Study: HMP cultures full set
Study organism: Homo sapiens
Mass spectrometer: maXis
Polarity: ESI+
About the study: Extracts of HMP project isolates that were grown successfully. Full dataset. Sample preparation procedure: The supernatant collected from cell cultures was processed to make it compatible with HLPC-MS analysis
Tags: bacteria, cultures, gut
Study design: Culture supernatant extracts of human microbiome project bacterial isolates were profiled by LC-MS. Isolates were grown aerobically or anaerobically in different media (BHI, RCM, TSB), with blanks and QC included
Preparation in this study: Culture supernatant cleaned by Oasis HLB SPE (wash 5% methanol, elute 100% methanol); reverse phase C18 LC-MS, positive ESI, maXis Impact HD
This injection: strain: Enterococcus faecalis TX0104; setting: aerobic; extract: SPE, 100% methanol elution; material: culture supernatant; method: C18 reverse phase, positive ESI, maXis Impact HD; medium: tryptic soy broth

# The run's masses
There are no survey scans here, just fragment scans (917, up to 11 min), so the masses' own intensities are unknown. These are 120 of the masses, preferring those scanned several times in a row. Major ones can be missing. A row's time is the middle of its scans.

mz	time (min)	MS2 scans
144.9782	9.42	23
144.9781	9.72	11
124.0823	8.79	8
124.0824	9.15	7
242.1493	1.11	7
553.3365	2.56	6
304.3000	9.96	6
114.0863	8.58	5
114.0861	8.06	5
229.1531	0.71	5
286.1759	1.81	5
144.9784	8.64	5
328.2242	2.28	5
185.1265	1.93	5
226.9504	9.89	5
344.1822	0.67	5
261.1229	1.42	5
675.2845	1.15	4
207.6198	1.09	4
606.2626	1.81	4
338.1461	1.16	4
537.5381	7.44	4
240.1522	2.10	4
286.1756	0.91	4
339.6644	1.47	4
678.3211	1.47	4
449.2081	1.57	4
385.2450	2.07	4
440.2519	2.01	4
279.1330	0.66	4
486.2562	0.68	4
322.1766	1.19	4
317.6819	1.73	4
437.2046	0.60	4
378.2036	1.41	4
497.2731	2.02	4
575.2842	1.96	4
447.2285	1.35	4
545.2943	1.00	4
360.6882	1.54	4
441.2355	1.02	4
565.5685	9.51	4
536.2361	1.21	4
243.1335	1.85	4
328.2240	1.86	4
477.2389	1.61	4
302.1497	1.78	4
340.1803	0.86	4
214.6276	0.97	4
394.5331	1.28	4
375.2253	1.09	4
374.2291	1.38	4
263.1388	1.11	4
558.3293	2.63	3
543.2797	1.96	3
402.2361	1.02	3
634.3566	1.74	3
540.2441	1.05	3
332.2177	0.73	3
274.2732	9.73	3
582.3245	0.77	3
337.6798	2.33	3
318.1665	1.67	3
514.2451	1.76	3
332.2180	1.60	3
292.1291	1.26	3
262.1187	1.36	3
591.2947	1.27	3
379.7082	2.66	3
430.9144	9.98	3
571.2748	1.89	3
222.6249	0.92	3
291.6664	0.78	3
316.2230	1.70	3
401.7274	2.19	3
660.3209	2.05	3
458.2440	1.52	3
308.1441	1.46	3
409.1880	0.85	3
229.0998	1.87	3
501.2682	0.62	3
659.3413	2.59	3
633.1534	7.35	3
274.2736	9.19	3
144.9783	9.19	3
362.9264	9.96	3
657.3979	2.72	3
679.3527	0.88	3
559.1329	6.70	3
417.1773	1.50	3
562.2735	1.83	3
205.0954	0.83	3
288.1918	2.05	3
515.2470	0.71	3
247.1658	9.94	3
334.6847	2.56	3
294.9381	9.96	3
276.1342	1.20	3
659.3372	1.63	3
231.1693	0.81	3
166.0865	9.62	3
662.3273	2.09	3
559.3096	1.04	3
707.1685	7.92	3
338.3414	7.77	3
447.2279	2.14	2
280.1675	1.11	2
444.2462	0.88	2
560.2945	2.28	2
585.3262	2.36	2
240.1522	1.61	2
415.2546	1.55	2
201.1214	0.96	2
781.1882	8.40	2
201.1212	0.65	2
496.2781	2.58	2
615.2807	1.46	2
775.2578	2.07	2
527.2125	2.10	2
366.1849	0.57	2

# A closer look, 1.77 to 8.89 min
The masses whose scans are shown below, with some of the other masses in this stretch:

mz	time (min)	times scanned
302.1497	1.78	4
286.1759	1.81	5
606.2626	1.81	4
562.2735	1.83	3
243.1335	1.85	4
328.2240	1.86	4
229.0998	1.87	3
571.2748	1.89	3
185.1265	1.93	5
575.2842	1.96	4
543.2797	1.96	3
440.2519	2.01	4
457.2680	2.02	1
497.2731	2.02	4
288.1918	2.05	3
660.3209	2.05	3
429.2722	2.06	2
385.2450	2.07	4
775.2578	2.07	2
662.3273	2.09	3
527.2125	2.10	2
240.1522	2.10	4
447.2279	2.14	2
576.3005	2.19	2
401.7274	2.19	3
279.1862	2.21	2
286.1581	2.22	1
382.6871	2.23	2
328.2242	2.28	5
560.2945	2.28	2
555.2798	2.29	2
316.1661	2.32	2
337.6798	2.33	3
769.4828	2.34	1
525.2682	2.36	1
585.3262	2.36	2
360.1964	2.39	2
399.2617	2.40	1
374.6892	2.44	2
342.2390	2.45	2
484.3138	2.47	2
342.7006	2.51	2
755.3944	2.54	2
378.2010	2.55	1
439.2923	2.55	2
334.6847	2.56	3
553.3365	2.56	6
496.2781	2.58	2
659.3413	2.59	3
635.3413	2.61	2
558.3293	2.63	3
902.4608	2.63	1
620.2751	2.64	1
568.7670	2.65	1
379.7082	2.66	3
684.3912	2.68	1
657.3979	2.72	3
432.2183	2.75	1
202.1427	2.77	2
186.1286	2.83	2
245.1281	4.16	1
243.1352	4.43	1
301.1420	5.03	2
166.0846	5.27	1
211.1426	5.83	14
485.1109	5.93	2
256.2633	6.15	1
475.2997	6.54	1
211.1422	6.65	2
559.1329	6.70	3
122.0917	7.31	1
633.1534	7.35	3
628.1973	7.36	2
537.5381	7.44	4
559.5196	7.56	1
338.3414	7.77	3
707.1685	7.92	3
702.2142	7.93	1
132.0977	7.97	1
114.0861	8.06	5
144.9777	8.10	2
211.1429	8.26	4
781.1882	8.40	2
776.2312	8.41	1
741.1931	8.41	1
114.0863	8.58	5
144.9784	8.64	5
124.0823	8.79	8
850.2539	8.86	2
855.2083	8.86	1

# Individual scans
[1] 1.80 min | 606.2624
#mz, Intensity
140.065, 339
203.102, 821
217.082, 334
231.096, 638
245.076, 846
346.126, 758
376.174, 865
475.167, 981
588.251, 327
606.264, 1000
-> C24H40N5O13+; most likely C24H39N5O13 as [M+H]+. No structure assigned. (p = 0.96).
Fragment ions: 606.264 = C24H40N5O13+ precursor; 588.251 = C24H38N5O12+; 376.174 = C20H26NO6+; 346.126 = C15H22O9+•; 245.076 = C9H13N2O6+; 231.096 = C9H15N2O5+; 217.082 = C8H13N2O5+; 203.102 = C8H15N2O4+
Chance of each structure for C24H39N5O13 [M+H]+: CCC(C)C(NC(=O)C(CCC(=O)O)NC(=O)C(CC(=O)O)NC(=O)C(CCC(=O)O)NC(=O)C(N)C(C)O)C(=O)O (in silico) 0.06; CC(C)CC(NC(=O)C(CCC(=O)O)NC(=O)C(CC(=O)O)NC(=O)C(CCC(=O)O)NC(=O)C(N)C(C)O)C(=O)O (in silico) 0.04; none of these 0.90

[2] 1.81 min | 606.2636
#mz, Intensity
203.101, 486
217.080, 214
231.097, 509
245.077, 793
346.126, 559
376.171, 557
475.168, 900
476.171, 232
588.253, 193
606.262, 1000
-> C24H40N5O13+; most likely C24H39N5O13 as [M+H]+. No structure assigned. (p = 0.98).
Fragment ions: 606.262 = C24H40N5O13+ precursor; 588.253 = C24H38N5O12+; 376.171 = C15H26N3O8+; 346.126 = C15H22O9+•; 245.077 = C9H13N2O6+; 231.097 = C9H15N2O5+; 217.080 = C8H13N2O5+; 203.101 = C8H15N2O4+

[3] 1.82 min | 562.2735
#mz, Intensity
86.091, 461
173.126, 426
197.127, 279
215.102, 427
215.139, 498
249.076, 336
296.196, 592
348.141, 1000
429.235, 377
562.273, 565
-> C23H40N5O11+; most likely C23H39N5O11 as [M+H]+. No structure assigned. (p = 0.95).
Fragment ions: 562.273 = C23H40N5O11+ precursor; 348.141 = C13H22N3O8+; 296.196 = C15H26N3O3+; 215.139 = C10H19N2O3+; 215.102 = C9H15N2O4+

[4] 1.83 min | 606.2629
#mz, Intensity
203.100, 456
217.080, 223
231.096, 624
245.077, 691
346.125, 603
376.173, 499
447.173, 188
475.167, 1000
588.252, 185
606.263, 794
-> C24H40N5O13+; most likely C24H39N5O13 as [M+H]+. No structure assigned. (p = 0.98).
Fragment ions: 606.263 = C24H40N5O13+ precursor; 588.252 = C24H38N5O12+; 346.125 = C13H20N3O8+; 245.077 = C9H13N2O6+; 231.096 = C9H15N2O5+

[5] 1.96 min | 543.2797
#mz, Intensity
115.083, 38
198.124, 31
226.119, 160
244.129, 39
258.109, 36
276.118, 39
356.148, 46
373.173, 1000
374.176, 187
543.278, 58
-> C23H39N6O9+; most likely C23H38N6O9 as [M+H]+. No structure assigned. (p = 0.99).
Fragment ions: 543.278 = C23H39N6O9+ precursor; 356.148 = C20H22NO5+; 226.119 = C10H16N3O3+
Chance of each structure for C23H38N6O9 [M+H]+: CCC(C)C(NC(=O)CN)C(=O)N1CCCC1C(=O)NC(CCC(N)=O)C(=O)NC(CCC(=O)O)C(=O)O (in silico) 0.12; CC(C)CC(NC(=O)CN)C(=O)N1CCCC1C(=O)NC(CCC(N)=O)C(=O)NC(CCC(=O)O)C(=O)O (in silico) 0.09; none of these 0.79

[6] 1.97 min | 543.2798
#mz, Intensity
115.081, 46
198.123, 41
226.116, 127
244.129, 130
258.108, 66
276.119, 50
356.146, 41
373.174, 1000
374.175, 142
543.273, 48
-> C23H39N6O9+; most likely C23H38N6O9 as [M+H]+. No structure assigned. (p = 0.97).
Fragment ions: 543.273 = C23H39N6O9+ precursor; 373.174 = C20H25N2O5+; 276.119 = C10H18N3O6+; 258.108 = C10H16N3O5+; 244.129 = C10H18N3O4+; 198.123 = C9H16N3O2+
Chance of each structure for C23H38N6O9 [M+H]+: CCC(C)C(NC(=O)CN)C(=O)N1CCCC1C(=O)NC(CCC(N)=O)C(=O)NC(CCC(=O)O)C(=O)O (in silico) 0.12; CC(C)CC(NC(=O)CN)C(=O)N1CCCC1C(=O)NC(CCC(N)=O)C(=O)NC(CCC(=O)O)C(=O)O (in silico) 0.09; none of these 0.79

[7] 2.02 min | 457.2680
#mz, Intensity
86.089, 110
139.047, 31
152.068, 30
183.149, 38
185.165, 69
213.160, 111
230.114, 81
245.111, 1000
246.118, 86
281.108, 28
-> Best ion formula, uncertain: C21H37N4O7+. This scan alone may not settle the call. (p = 0.81).
Fragment ions: 245.111 = C10H17N2O5+; 230.114 = C9H16N3O4+; 213.160 = C11H21N2O2+; 185.165 = C10H21N2O+

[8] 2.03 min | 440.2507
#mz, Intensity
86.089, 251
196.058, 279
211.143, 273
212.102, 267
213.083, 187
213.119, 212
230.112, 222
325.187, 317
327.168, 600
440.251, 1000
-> C20H34N5O6+; most likely C20H33N5O6 as [M+H]+. No structure assigned. (p = 0.94).
Fragment ions: 440.251 = C20H34N5O6+ precursor; 327.168 = C19H23N2O3+; 325.187 = C15H25N4O4+; 230.112 = C9H16N3O4+; 213.119 = C5H17N4O5+; 213.083 = C4H13N4O6+; 212.102 = C9H14N3O3+; 211.143 = C11H19N2O2+; 196.058 = C7H8N4O3+•

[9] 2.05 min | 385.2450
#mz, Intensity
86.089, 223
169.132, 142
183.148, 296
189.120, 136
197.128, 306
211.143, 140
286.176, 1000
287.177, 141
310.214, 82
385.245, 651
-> C18H33N4O5+; most likely C18H32N4O5 as [M+H]+. No structure assigned. (p = 0.97).
Fragment ions: 385.245 = C18H33N4O5+ precursor; 286.176 = C13H24N3O4+; 211.143 = C11H19N2O2+; 197.128 = C10H17N2O2+; 183.148 = C10H19N2O+
Chance of each structure for C18H32N4O5 [M+H]+: CC(C)CC(NC(=O)C1CCCN1C(=O)C(N)C(C)C)C(=O)NCC(=O)O (in silico) 0.07; CCC(C)C(NC(=O)C1CCCN1C(=O)C(N)C(C)C)C(=O)NCC(=O)O (in silico) 0.04; none of these 0.89

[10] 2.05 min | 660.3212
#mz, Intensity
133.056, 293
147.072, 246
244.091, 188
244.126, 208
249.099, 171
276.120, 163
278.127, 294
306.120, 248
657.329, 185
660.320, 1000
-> C27H46N7O12+; most likely C27H45N7O12 as [M+H]+. No structure assigned. (p = 0.93).
Fragment ions: 660.320 = C27H46N7O12+ precursor; 244.126 = C5H18N5O6+; 244.091 = C9H14N3O5+

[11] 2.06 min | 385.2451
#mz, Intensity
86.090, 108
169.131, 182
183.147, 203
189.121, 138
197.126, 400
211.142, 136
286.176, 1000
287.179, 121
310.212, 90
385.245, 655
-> C18H33N4O5+; most likely C18H32N4O5 as [M+H]+. No structure assigned. (p = 0.99).
Fragment ions: 385.245 = C18H33N4O5+ precursor; 310.212 = C16H28N3O3+; 286.176 = C13H24N3O4+; 211.142 = C11H19N2O2+; 197.126 = C10H17N2O2+
Chance of each structure for C18H32N4O5 [M+H]+: CC(C)CC(NC(=O)C1CCCN1C(=O)C(N)C(C)C)C(=O)NCC(=O)O (in silico) 0.07; CCC(C)C(NC(=O)C1CCCN1C(=O)C(N)C(C)C)C(=O)NCC(=O)O (in silico) 0.04; none of these 0.89

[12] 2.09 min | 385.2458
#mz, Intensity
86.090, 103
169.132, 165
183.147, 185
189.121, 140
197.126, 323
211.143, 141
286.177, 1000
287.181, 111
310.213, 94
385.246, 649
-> C18H33N4O5+; most likely C18H32N4O5 as [M+H]+. No structure assigned. (p = 0.99). Likely class: Polypeptides.
Fragment ions: 385.246 = C18H33N4O5+ precursor; 310.213 = C16H28N3O3+; 211.143 = C11H19N2O2+; 169.132 = C9H17N2O+
Chance of each structure for C18H32N4O5 [M+H]+: CC(C)CC(NC(=O)C1CCCN1C(=O)C(N)C(C)C)C(=O)NCC(=O)O (in silico) 0.07; CCC(C)C(NC(=O)C1CCCN1C(=O)C(N)C(C)C)C(=O)NCC(=O)O (in silico) 0.04; none of these 0.89

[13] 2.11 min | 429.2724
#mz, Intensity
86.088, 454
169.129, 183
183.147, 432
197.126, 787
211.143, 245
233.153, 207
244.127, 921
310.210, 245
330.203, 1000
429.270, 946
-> Ion formula C20H37N4O6+; adduct and structure open. (p = 0.94).
Fragment ions: 429.270 = C20H37N4O6+ precursor; 310.210 = C16H28N3O3+; 244.127 = C10H18N3O4+; 233.153 = C15H21O2+; 211.143 = C11H19N2O2+

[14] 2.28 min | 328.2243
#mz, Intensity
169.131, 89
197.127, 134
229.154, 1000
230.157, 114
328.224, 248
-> C16H30N3O4+; most likely C16H29N3O4 as [M+H]+. No structure assigned. (p = 0.99).
Fragment ions: 328.224 = C16H30N3O4+ precursor; 229.154 = C11H21N2O3+; 197.127 = C10H17N2O2+
Chance of each structure for C16H29N3O4 [M+H]+: Diprotin B, CC(C)CC(NC(=O)C1CCCN1C(=O)C(N)C(C)C)C(=O)O 0.50; CCC(C)C(NC(=O)C1CCCN1C(=O)C(N)C(C)C)C(=O)O 0.31; none of these 0.19

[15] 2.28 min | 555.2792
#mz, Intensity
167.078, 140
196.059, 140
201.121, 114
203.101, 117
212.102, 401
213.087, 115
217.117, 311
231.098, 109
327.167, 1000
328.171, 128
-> C24H39N6O9+; most likely C24H38N6O9 as [M+H]+. No structure assigned. (p = 0.94). Likely class: Polypeptides.
Fragment ions: 212.102 = C9H14N3O3+; 203.101 = C8H15N2O4+
Chance of each structure for C24H38N6O9 [M+H]+: CCC(C)C(NC(=O)C(N)CC(=O)O)C(=O)N1CCCC1C(=O)NC(CC(N)=O)C(=O)N1CCCC1C(=O)O (in silico) 0.07; CC(C)CC(NC(=O)C(N)CC(=O)O)C(=O)N1CCCC1C(=O)NC(CC(N)=O)C(=O)N1CCCC1C(=O)O (in silico) 0.03; none of these 0.90

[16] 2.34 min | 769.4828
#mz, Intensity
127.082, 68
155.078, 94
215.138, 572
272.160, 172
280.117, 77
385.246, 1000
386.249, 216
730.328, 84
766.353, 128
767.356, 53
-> Ion formula C36H65N8O10+; adduct and structure open. (p = 0.99). Likely class: Polypeptides.
Fragment ions: 215.138 = C10H19N2O3+

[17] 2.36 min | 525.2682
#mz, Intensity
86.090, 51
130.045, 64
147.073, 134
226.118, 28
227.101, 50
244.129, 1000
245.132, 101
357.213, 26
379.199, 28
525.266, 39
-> Ion formula C23H37N6O8+; adduct and structure open. (p = 0.93).
Fragment ions: 525.266 = C23H37N6O8+ precursor; 244.129 = C10H18N3O4+; 227.101 = C10H15N2O4+

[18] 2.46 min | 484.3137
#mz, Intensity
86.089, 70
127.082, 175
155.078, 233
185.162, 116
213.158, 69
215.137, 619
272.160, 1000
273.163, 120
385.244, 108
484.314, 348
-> C23H42N5O6+; most likely C23H41N5O6 as [M+H]+. No structure assigned. (p = 0.96).
Fragment ions: 484.314 = C23H42N5O6+ precursor; 385.244 = C18H33N4O5+; 272.160 = C12H22N3O4+; 215.137 = C10H19N2O3+; 213.158 = C11H21N2O2+
Chance of each structure for C23H41N5O6 [M+H]+: CC(C)CC(NC(=O)C(N)C(C)C)C(=O)NCC(=O)N1CCCC1C(=O)NC(C(=O)O)C(C)C 0.47; CCC(C)C(NC(=O)C(N)C(C)C)C(=O)NCC(=O)N1CCCC1C(=O)NC(C(=O)O)C(C)C (in silico) 0.04; CCC(C)C(N)C(=O)NC(C(=O)NCC(=O)N1CCCC1C(=O)NC(C(=O)O)C(C)C)C(C)C (in silico) 0.04; none of these 0.45

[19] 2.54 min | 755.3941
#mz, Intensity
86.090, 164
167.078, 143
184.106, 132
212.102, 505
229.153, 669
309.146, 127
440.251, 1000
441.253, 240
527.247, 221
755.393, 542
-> C33H55N8O12+; most likely C33H54N8O12 as [M+H]+. No structure assigned. (p = 0.97).
Fragment ions: 755.393 = C33H55N8O12+ precursor; 229.153 = C11H21N2O3+; 212.102 = C9H14N3O3+; 184.106 = C6H12N6O+•

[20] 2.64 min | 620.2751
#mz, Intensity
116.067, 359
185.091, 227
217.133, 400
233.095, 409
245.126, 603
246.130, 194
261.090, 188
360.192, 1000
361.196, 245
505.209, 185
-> C29H42N5O8S+; most likely C29H41N5O8S as [M+H]+. No structure assigned. (p = 0.92). Likely class: Polypeptides.
Fragment ions: 217.133 = C13H17N2O+; 185.091 = C8H13N2O3+
Chance of each structure for C29H41N5O8S [M+H]+: CSCCC(NC(=O)C(N)CCC(=O)O)C(=O)N1CCCC1C(=O)NC(Cc1ccccc1)C(=O)N1CCCC1C(=O)O (in silico) 0.23; none of these 0.77

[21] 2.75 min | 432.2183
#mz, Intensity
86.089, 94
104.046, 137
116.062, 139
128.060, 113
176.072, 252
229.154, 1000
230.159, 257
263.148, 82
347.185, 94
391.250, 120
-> C19H34N3O6S+; most likely C19H33N3O6S as [M+H]+. No structure assigned. This scan alone may not settle the call. (p = 0.82).
Fragment ions: 347.185 = C17H31O5S+; 263.148 = C12H23O6+; 229.154 = C11H21N2O3+; 176.072 = C7H14NO2S+; 116.062 = C9H8+•

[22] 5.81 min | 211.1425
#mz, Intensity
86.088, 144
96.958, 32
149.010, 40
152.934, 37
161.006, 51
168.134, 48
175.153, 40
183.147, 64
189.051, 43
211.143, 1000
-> Best ion formula, uncertain: C11H19N2O2+. This scan alone may not settle the call.

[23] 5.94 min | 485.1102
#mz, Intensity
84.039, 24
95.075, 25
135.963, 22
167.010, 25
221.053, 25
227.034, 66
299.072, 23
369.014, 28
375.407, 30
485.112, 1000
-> Best ion formula, uncertain: C23H21F3N2NaO3S+. This ion alone may not settle the call.

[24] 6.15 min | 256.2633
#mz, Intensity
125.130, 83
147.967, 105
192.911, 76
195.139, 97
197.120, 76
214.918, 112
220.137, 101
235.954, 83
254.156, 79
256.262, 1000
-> Best ion formula, uncertain: C16H34NO+. This scan alone may not settle the call.

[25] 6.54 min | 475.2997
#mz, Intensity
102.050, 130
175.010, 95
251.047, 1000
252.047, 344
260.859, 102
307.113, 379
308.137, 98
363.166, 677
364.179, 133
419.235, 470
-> Ion formula C28H44O4P+; adduct and structure open. This scan alone may not settle the call.

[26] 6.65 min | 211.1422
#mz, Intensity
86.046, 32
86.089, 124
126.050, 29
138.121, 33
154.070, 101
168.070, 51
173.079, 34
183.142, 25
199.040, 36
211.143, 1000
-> Ion formula C11H19N2O2+; adduct and structure open. This scan alone may not settle the call.

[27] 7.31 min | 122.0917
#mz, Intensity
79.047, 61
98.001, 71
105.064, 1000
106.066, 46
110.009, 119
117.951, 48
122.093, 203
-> Ion formula C3H12N3O2+; adduct and structure open. This scan alone may not settle the call.

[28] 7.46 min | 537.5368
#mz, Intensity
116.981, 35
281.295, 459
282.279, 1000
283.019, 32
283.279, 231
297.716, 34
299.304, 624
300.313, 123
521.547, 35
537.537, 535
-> Tentatively N-[2-(hexadecanoylamino)ethyl]hexadecanamide, CCCCCCCCCCCCCCCC(=O)NCCNC(=O)CCCCCCCCCCCCCCC or a related isomer (C34H68N2O2, [M+H]+). (p = 0.63). Likely class: Fatty Acyls. This scan alone may not settle the call.
Fragment ions: 537.537 = C34H69N2O2+ precursor; 299.304 = C18H39N2O+; 282.279 = C18H36NO+; 281.295 = C18H37N2+

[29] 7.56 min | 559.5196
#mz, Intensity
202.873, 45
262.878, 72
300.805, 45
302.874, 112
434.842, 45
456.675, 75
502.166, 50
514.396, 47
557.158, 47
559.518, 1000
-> Best ion formula, uncertain: C34H68N2NaO2+. This ion alone may not settle the call.

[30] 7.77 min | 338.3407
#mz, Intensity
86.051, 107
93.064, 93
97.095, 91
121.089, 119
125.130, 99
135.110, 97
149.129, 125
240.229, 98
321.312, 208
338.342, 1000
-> Best ion formula, uncertain: C22H44NO+.

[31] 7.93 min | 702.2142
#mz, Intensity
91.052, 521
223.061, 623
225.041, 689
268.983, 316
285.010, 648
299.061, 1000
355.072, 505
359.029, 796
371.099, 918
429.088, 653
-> Reads as siloxane background ion. This scan alone may not settle the call. (p = 0.93)

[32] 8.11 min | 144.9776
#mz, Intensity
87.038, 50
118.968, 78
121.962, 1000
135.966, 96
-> Reads as inorganic or metal-containing ion. This scan alone may not settle the call. (p = 0.76)

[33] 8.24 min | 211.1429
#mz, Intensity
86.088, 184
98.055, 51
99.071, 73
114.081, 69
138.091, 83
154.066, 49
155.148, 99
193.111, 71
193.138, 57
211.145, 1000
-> Best ion formula, uncertain: C11H19N2O2+. This scan alone may not settle the call.

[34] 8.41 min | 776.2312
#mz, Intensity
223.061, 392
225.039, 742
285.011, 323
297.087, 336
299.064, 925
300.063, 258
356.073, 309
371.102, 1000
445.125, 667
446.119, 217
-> Reads as siloxane background ion. This scan alone may not settle the call. (p = 0.93)

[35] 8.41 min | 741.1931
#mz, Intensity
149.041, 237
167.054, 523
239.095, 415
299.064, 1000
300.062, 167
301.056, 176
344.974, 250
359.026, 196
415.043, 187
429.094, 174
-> Reads as siloxane background ion. (p = 0.95)

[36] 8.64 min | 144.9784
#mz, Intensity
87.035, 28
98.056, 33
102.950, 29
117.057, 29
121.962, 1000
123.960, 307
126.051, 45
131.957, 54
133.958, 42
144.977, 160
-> Reads as inorganic or metal-containing ion. (p = 0.80)

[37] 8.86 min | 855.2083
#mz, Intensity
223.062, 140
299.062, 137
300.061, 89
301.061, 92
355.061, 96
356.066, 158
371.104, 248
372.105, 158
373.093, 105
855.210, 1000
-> Best ion formula, uncertain: C42H40NaO18+. (p = 0.58).
Fragment ions: 855.210 = C42H40NaO18+ precursor; 372.105 = C16H20O10+•

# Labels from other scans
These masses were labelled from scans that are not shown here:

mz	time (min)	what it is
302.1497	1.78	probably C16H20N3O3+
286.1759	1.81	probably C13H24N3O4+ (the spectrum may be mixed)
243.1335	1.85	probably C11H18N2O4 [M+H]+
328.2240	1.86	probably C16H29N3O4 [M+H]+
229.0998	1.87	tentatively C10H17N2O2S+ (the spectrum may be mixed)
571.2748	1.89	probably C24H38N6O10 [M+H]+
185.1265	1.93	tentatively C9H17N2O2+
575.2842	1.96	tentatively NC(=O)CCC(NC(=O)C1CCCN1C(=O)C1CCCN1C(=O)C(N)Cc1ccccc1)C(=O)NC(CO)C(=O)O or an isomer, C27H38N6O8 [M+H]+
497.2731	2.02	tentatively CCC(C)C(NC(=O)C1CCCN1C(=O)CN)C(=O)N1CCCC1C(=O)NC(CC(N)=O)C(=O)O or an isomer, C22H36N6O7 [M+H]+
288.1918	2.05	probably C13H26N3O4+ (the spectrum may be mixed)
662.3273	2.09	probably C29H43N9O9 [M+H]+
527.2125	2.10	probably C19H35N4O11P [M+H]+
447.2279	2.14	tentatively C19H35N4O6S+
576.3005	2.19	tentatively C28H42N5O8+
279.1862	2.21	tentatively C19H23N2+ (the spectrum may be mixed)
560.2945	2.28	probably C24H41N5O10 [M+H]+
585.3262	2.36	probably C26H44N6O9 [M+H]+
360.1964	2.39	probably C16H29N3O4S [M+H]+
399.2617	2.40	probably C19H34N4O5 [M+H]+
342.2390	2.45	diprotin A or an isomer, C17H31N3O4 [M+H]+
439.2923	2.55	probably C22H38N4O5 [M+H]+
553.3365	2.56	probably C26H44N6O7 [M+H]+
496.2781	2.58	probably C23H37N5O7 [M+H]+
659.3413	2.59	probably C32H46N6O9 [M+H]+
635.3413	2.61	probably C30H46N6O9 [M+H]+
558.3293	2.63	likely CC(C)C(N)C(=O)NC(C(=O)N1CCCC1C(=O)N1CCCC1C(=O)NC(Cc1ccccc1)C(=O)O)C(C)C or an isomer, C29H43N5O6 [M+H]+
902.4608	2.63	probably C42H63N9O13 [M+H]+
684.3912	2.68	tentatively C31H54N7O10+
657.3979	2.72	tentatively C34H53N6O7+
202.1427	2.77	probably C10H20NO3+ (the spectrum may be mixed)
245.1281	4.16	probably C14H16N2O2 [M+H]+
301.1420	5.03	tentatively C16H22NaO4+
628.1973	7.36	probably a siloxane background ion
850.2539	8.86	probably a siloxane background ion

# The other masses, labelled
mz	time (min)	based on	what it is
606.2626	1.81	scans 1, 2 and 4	probably C24H39N5O13 [M+H]+
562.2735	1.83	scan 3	probably C23H39N5O11 [M+H]+
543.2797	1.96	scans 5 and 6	probably C23H38N6O9 [M+H]+
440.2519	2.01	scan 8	probably C20H33N5O6 [M+H]+
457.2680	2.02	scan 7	tentatively C21H37N4O7+
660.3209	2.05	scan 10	probably C27H45N7O12 [M+H]+
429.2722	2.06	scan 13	C20H37N4O6+
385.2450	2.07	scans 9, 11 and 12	probably C18H32N4O5 [M+H]+
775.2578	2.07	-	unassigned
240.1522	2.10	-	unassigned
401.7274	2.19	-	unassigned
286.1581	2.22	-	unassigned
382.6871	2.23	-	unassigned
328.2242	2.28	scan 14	probably C16H29N3O4 [M+H]+
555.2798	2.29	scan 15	probably C24H38N6O9 [M+H]+
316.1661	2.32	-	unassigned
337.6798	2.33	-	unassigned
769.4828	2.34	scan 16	C36H65N8O10+
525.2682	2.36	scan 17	C23H37N6O8+
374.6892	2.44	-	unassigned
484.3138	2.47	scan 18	probably C23H41N5O6 [M+H]+
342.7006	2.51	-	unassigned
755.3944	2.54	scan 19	probably C33H54N8O12 [M+H]+
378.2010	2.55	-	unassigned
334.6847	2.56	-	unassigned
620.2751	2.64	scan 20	probably C29H41N5O8S [M+H]+
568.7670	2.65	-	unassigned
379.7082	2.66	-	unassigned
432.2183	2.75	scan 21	probably C19H33N3O6S [M+H]+
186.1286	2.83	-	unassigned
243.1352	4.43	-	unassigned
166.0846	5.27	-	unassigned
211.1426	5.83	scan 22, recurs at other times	tentatively C11H19N2O2+ (perhaps background, or a peak's tail)
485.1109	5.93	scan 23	tentatively C23H21F3N2NaO3S+
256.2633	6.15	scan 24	tentatively C16H34NO+
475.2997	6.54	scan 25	probably C28H44O4P+
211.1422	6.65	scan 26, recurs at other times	probably C11H19N2O2+ (perhaps background, or a peak's tail)
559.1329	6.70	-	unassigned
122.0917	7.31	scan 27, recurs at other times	probably C3H12N3O2+ (perhaps background, or a peak's tail)
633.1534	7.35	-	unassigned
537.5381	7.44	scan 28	tentatively N-[2-(hexadecanoylamino)ethyl]hexadecanamide or an isomer, C34H68N2O2 [M+H]+, usually a lab contaminant
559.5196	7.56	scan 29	tentatively C34H68N2NaO2+
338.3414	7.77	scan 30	tentatively C22H44NO+
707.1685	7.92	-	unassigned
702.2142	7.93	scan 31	probably a siloxane background ion
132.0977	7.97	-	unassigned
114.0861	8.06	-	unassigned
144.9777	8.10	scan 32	probably an inorganic or metal-containing ion
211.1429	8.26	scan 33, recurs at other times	tentatively C11H19N2O2+ (perhaps background, or a peak's tail)
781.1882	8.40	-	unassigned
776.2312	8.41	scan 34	probably a siloxane background ion
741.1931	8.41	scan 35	probably a siloxane background ion
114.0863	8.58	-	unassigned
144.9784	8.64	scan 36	probably an inorganic or metal-containing ion
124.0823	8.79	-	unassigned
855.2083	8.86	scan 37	tentatively C42H40NaO18+